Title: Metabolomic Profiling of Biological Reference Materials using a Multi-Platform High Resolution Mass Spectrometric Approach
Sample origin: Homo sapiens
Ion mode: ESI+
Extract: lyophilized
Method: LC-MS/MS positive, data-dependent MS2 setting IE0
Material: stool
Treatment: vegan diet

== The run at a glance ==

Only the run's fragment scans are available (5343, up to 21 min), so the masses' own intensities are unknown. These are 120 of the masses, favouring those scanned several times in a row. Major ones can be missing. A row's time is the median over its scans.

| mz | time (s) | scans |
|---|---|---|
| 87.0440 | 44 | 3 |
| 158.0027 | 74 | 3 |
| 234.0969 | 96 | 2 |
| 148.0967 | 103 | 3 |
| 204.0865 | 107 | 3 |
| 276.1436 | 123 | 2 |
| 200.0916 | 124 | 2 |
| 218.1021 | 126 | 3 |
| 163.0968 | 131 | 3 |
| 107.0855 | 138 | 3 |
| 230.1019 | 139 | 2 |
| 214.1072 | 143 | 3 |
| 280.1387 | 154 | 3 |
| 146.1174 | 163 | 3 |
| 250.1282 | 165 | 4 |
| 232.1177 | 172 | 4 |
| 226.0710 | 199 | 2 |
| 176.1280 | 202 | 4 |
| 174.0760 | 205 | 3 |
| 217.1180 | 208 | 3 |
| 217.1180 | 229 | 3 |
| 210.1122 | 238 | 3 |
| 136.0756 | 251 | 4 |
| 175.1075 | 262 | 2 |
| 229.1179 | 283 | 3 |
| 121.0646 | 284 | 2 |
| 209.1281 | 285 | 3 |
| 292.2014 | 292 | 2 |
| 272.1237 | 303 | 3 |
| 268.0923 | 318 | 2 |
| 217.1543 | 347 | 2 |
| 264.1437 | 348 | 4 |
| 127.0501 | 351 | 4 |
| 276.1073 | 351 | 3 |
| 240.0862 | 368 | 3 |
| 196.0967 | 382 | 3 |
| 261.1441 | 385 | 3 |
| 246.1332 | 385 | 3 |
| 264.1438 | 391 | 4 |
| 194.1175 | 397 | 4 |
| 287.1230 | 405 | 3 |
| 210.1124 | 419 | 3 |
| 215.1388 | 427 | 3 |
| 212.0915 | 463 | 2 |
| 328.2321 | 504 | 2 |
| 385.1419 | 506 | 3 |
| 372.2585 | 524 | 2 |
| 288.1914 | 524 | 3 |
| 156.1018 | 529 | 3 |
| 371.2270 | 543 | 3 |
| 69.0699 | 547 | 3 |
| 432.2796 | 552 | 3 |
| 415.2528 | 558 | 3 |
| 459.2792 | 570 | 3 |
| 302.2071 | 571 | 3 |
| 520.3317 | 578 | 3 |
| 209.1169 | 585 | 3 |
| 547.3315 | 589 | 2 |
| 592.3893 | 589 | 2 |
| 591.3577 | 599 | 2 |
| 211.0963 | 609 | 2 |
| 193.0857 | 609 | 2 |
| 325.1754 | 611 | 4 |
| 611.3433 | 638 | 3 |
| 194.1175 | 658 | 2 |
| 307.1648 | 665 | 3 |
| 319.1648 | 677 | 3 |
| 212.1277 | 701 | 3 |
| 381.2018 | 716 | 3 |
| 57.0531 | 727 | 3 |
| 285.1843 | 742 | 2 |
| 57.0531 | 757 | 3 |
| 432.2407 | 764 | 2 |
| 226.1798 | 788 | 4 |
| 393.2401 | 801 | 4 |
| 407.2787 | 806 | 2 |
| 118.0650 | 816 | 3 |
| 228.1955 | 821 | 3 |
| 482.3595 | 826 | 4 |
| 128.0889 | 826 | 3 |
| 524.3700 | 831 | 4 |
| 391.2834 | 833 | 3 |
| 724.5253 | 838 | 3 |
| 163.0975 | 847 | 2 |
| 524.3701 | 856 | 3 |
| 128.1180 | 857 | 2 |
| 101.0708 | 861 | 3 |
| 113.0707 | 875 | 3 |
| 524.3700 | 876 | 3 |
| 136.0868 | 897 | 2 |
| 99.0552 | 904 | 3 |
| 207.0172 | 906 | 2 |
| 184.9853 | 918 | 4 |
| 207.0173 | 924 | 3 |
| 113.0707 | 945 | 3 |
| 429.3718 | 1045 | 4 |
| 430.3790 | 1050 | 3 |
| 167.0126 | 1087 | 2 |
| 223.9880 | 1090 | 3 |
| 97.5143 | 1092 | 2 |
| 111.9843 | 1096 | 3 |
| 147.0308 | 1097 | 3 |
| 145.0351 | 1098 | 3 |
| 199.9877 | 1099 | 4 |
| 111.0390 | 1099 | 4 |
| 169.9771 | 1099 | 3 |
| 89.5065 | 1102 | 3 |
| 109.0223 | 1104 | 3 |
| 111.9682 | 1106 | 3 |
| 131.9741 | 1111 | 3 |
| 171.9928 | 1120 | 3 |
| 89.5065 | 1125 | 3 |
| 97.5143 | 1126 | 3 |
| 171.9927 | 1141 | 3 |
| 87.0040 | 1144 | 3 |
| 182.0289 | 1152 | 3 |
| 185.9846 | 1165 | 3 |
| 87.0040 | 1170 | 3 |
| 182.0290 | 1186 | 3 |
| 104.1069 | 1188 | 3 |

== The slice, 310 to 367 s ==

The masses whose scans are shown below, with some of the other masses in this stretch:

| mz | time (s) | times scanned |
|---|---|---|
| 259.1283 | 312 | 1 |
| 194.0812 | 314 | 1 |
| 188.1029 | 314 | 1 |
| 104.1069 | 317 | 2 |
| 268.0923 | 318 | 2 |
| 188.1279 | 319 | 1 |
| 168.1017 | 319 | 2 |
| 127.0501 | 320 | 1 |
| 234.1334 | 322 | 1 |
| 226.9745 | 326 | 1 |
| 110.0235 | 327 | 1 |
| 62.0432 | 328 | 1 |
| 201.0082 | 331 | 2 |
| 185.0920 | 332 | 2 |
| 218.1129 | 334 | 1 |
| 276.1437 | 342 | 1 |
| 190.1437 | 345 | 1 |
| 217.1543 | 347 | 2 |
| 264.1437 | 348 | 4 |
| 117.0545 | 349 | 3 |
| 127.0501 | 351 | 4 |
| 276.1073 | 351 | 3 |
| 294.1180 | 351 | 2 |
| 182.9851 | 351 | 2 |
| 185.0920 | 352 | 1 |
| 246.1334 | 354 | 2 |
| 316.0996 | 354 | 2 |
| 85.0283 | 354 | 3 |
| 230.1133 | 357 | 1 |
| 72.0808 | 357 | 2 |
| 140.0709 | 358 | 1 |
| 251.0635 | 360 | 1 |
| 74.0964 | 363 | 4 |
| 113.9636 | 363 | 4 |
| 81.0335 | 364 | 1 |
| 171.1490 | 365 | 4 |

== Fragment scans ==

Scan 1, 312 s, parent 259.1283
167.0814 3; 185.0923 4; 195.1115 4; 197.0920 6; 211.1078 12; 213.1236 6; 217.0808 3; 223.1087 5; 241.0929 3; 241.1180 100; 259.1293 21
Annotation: Assigned product ions: 241.1180 C11H17N2O4+, 213.1236 C10H17N2O3+, 211.1078 C10H15N2O3+, 197.0920 C9H13N2O3+. Likely formula C11H18N2O5 ([M+H]+, ion C11H19N2O5+).

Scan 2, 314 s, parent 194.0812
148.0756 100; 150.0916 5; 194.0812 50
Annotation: Fragment formulas: 150.0916 C9H12NO+, 148.0756 C9H10NO+. Ion formula C10H12NO3+; adduct and structure open.

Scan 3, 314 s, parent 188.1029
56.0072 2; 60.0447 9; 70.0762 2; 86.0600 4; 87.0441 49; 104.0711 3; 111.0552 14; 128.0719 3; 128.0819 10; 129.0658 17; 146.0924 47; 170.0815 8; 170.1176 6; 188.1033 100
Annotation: Peaks explained: 146.0924 C5H12N3O2+, 87.0441 C4H7O2+. Likely formula C7H13N3O3 ([M+H]+, ion C7H14N3O3+).
Chance of each structure for C7H13N3O3 [M+H]+: CC(=O)NC(=N)NCCCC(=O)O (in silico), p=7%; CC(=O)OC(=O)CCCN=C(N)N (in silico), p=4%; none of these, p=89%

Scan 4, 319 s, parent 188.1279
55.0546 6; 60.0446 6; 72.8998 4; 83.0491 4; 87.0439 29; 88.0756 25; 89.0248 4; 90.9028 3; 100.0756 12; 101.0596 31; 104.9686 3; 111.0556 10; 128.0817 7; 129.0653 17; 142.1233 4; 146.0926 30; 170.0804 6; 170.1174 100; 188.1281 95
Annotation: Ion formula C9H18NO3+; adduct and structure open. May be an in-source fragment.

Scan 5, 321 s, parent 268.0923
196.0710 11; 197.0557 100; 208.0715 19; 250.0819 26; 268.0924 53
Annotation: Peaks explained: 250.0819 C11H12N3O4+, 197.0557 C8H9N2O4+. Tentative composition C11H14N3O5+.

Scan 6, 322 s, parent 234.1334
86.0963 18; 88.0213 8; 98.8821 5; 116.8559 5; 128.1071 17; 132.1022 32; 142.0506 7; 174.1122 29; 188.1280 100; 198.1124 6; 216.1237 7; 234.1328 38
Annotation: Assigned ions: 188.1280 C9H18NO3+, 132.1022 C6H14NO2+. Likely formula C10H19NO5 ([M+H]+, ion C10H20NO5+). Likely class: Carboxylic acids and derivatives.
Chance of each structure for C10H19NO5 [M+H]+: CC(C)CC(NCC(O)CC(=O)O)C(=O)O (in silico), p=16%; CC(C)CC(NCCC(O)C(=O)O)C(=O)O, p=11%; none of these, p=73%

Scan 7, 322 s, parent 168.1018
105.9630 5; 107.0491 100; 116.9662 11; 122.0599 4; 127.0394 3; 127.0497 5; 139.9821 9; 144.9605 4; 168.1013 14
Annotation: Ion formula C9H14NO2+; adduct and structure open.

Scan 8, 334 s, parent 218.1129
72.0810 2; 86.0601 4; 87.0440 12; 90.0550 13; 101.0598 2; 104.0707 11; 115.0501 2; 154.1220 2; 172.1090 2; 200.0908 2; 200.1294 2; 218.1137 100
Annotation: Assigned product ions: 172.1090 C7H14N3O2+, 104.0707 C4H10NO2+, 101.0598 C5H9O2+, 90.0550 C3H8NO2+, 87.0440 C4H7O2+, 86.0601 C4H8NO+. Likely formula C8H15N3O4 ([M+H]+, ion C8H16N3O4+). Likely class: Carboxylic acids and derivatives.

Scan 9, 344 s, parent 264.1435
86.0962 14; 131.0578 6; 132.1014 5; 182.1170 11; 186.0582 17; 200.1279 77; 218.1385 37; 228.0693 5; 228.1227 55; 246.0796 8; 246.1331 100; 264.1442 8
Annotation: Peaks explained: 246.1331 C11H20NO5+, 228.1227 C11H18NO4+, 200.1279 C10H18NO3+. Level 3: related to the [M+H]+ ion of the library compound, CC(C)CC(NC(C=O)C(O)C(O)C(O)CO)C(=O)O, with -CH2O (-30.0106 Da). Likely C11H21NO6, observed as [M+H]+. The link is tentative.

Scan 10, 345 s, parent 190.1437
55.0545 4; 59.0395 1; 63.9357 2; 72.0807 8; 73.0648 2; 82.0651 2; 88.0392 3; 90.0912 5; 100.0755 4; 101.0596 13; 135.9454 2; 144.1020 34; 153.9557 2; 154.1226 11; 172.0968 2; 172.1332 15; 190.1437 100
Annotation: Fragment formulas: 172.1332 C9H18NO2+, 154.1226 C9H16NO+, 144.1020 C7H14NO2+, 101.0596 C5H9O2+. Likely formula C9H19NO3 ([M+H]+, ion C9H20NO3+).
Chance of each structure for C9H19NO3 [M+H]+: CC(O)C(C)NCCCCC(=O)O (in silico), p=8%; 5-(4-hydroxybutylamino)pentanoic acid, O=C(O)CCCCNCCCCO, p=7%; none of these, p=85%

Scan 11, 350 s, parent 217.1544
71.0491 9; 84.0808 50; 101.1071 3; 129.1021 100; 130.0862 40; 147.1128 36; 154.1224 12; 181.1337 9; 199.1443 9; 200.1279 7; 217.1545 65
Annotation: Neutral losses: C4H8O2 (C4H8O2) to 129.1021. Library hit: Lys-C4:0; C10H20N2O3; [M+H]+; CCCC(=O)NC(CCCCN)C(=O)O. Could also be C4:0 N-Acyl Lysine (CCCC(=O)NCCCCC(N)C(=O)O).

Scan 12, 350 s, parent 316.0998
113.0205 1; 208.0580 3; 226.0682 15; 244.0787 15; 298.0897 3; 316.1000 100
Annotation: Fragment formulas: 298.0897 C11H17NNaO7+, 244.0787 C8H15NNaO6+, 226.0682 C8H13NNaO5+. Likely formula C11H19NO8 ([M+Na]+, ion C11H19NNaO8+).
Chance of each structure for C11H19NO8 [M+Na]+: N-Acetylmuramic Acid, CC(=O)NC1C(O)OC(CO)C(O)C1OC(C)C(=O)O, p=36%; none of these, p=64%

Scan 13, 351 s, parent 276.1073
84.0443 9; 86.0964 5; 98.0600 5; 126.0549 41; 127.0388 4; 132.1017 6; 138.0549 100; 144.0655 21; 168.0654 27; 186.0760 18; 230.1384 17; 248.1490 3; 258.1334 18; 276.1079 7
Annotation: Precursor loses C5H8O4 to 144.0655. Peaks explained: 168.0654 C8H10NO3+, 138.0549 C7H8NO2+, 126.0549 C6H8NO2+. Tentatively N-Acetylmuramic Acid, CC(=O)NC1C(O)OC(CO)C(O)C1OC(C)C(=O)O (C11H19NO8, [M+H-H2O]+). Likely class: Organooxygen compounds.
Chance of each structure: N-Acetylmuramic Acid, CC(=O)NC1C(O)OC(CO)C(O)C1OC(C)C(=O)O as [M+H-H2O]+, p=65%; CC(O)=NC1C2OCC(O2)C(O)C1OC(C)C(=O)O as [M+H]+, p=13%; none of these, p=22%

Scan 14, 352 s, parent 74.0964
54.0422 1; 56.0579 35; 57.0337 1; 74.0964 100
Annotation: Ion formula C4H12N+; adduct and structure open.

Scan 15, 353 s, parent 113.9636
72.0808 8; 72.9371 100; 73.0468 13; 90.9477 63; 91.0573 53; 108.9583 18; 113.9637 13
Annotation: Probably not a sample metabolite as such: iron adduct ion, FeC2H4NO+.

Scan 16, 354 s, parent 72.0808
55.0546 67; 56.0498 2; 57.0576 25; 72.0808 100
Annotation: Precursor loses NH3 to 55.0546. Ion formula C4H10N+; adduct and structure open. May be an in-source fragment.

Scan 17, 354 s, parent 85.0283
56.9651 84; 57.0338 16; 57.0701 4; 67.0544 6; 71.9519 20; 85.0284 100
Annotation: Precursor loses CO to 57.0338. Likely formula C4H4O2 ([M+H]+, ion C4H5O2+).

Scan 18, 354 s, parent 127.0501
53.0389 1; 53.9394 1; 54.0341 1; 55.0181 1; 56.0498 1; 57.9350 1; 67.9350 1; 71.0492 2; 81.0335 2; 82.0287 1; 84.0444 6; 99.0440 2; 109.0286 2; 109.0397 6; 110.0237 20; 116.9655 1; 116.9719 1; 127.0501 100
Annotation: Precursor loses NH3 to 110.0237, H2O to 109.0397, HNCO to 84.0444. Assigned product ions: 110.0237 C5H4NO2+, 84.0444 C4H6NO+. [M+H]+ of C5H6N2O2, probably Thymine, Cc1cnc(O)nc1O. Likely class: Diazines.
Chance of each structure for C5H6N2O2 [M+H]+: Thymine, Cc1cnc(O)nc1O, p=89%; none of these, p=11%

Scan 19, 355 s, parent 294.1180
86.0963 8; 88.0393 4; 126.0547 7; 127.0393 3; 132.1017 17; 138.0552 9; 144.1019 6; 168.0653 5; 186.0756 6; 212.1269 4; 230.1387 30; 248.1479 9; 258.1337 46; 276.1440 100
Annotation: Comes out with scan 13, and the two masses fit one molecule, C11H19NO8, as [M+H-H2O]+ there and [M+H]+ here. That would make the ion C11H20NO8+.

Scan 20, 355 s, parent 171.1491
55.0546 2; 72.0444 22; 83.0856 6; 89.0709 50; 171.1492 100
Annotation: Fragments: 89.0709 C3H9N2O+, 72.0444 C3H6NO+. Likely formula C9H18N2O ([M+H]+, ion C9H19N2O+).
Chance of each structure for C9H18N2O [M+H]+: 3-Cyclohexyl-1,1-dimethylurea, CN(C)C(=O)NC1CCCCC1, p=28%; none of these, p=72%

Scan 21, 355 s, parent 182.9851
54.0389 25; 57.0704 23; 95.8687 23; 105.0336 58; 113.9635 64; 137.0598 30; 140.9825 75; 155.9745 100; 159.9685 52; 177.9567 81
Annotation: Reads as inorganic or metal-containing ion.

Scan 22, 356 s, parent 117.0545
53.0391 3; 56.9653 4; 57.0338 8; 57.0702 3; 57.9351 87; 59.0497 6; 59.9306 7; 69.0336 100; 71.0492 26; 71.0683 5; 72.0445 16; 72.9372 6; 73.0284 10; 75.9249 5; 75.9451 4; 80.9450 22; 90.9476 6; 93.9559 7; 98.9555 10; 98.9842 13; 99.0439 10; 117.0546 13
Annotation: Precursor loses H2O to 99.0439, CH2O2 to 71.0492. Assigned product ions: 71.0492 C4H7O+, 69.0336 C4H5O+. Likely formula C5H8O3 ([M+H]+, ion C5H9O3+).

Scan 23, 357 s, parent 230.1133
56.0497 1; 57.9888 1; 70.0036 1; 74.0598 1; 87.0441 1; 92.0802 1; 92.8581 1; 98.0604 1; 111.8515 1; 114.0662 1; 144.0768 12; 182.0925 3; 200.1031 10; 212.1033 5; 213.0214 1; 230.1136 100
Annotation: Assigned ions: 212.1033 C9H14N3O3+, 200.1031 C8H14N3O3+, 144.0768 C5H10N3O2+. Ion formula C9H16N3O4+; adduct and structure open.

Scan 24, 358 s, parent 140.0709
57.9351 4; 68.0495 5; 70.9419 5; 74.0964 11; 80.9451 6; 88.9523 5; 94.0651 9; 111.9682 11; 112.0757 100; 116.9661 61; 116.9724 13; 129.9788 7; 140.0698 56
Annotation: Assigned product ions: 112.0757 C6H10NO+, 94.0651 C6H8N+, 68.0495 C4H6N+. Ion formula C7H10NO2+; adduct and structure open.

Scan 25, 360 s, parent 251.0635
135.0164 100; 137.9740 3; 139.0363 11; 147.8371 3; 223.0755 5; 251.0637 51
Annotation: Tentatively deoxyuridine, O=c1ccn(C2CC(O)C(CO)O2)c(=O)[nH]1 or a related isomer (C9H12N2O5, [M+Na]+).
Chance of each structure for C9H12N2O5 [M+Na]+: deoxyuridine, O=c1ccn(C2CC(O)C(CO)O2)c(=O)[nH]1, p=25%; none of these, p=75%

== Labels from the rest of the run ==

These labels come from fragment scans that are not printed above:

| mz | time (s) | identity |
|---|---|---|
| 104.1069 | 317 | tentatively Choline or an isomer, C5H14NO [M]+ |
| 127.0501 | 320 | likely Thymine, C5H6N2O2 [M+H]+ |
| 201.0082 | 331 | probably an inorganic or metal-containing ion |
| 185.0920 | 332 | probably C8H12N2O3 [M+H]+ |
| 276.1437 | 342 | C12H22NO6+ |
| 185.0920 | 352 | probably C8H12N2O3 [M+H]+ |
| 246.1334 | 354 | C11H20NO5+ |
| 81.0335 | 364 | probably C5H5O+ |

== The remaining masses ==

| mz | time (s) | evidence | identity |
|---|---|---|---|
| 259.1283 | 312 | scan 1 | probably C11H18N2O5 [M+H]+ |
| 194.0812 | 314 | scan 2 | C10H12NO3+ |
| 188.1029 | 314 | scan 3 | probably C7H13N3O3 [M+H]+ |
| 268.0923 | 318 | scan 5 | tentatively C11H14N3O5+ |
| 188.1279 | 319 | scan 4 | C9H18NO3+ |
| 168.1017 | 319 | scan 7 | C9H14NO2+ |
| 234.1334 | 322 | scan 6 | probably C10H19NO5 [M+H]+ |
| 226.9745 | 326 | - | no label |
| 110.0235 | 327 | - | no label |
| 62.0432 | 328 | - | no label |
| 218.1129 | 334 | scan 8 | probably C8H15N3O4 [M+H]+ |
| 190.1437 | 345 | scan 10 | probably C9H19NO3 [M+H]+ |
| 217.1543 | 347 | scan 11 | putatively Lys-C4:0 or an isomer, C10H20N2O3 [M+H]+ |
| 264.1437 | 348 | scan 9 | probably C11H21NO6 [M+H]+ |
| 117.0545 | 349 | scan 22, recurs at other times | probably C5H8O3 [M+H]+ (perhaps background, or a peak's tail) |
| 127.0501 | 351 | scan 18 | likely Thymine, C5H6N2O2 [M+H]+ |
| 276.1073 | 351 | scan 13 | tentatively N-Acetylmuramic Acid, C11H19NO8 [M+H-H2O]+ |
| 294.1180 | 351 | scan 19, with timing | probably [M+H]+ of the molecule that gives 276.1073 (tentatively N-Acetylmuramic Acid) |
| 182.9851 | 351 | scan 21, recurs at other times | probably an inorganic or metal-containing ion (perhaps background, or a peak's tail) |
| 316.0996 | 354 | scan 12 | probably C11H19NO8 [M+Na]+ |
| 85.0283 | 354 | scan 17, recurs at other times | probably C4H4O2 [M+H]+ (perhaps background, or a peak's tail) |
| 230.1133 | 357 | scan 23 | C9H16N3O4+ |
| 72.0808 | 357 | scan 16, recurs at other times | C4H10N+ (perhaps background, or a peak's tail) |
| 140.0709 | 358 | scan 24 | C7H10NO2+ |
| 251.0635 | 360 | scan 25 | tentatively deoxyuridine or an isomer, C9H12N2O5 [M+Na]+ |
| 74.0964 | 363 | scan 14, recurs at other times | probably C4H12N+ (perhaps background, or a peak's tail) |
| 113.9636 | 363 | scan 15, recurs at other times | probably an iron adduct ion (perhaps background, or a peak's tail) |
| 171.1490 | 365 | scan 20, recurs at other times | probably C9H18N2O [M+H]+ (perhaps background, or a peak's tail) |

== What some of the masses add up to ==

- At 351 s, 2 masses probably come from one molecule, tentatively N-Acetylmuramic Acid (C11H19NO8): 276.1073 [M+H-H2O]+ and 294.1180 [M+H]+.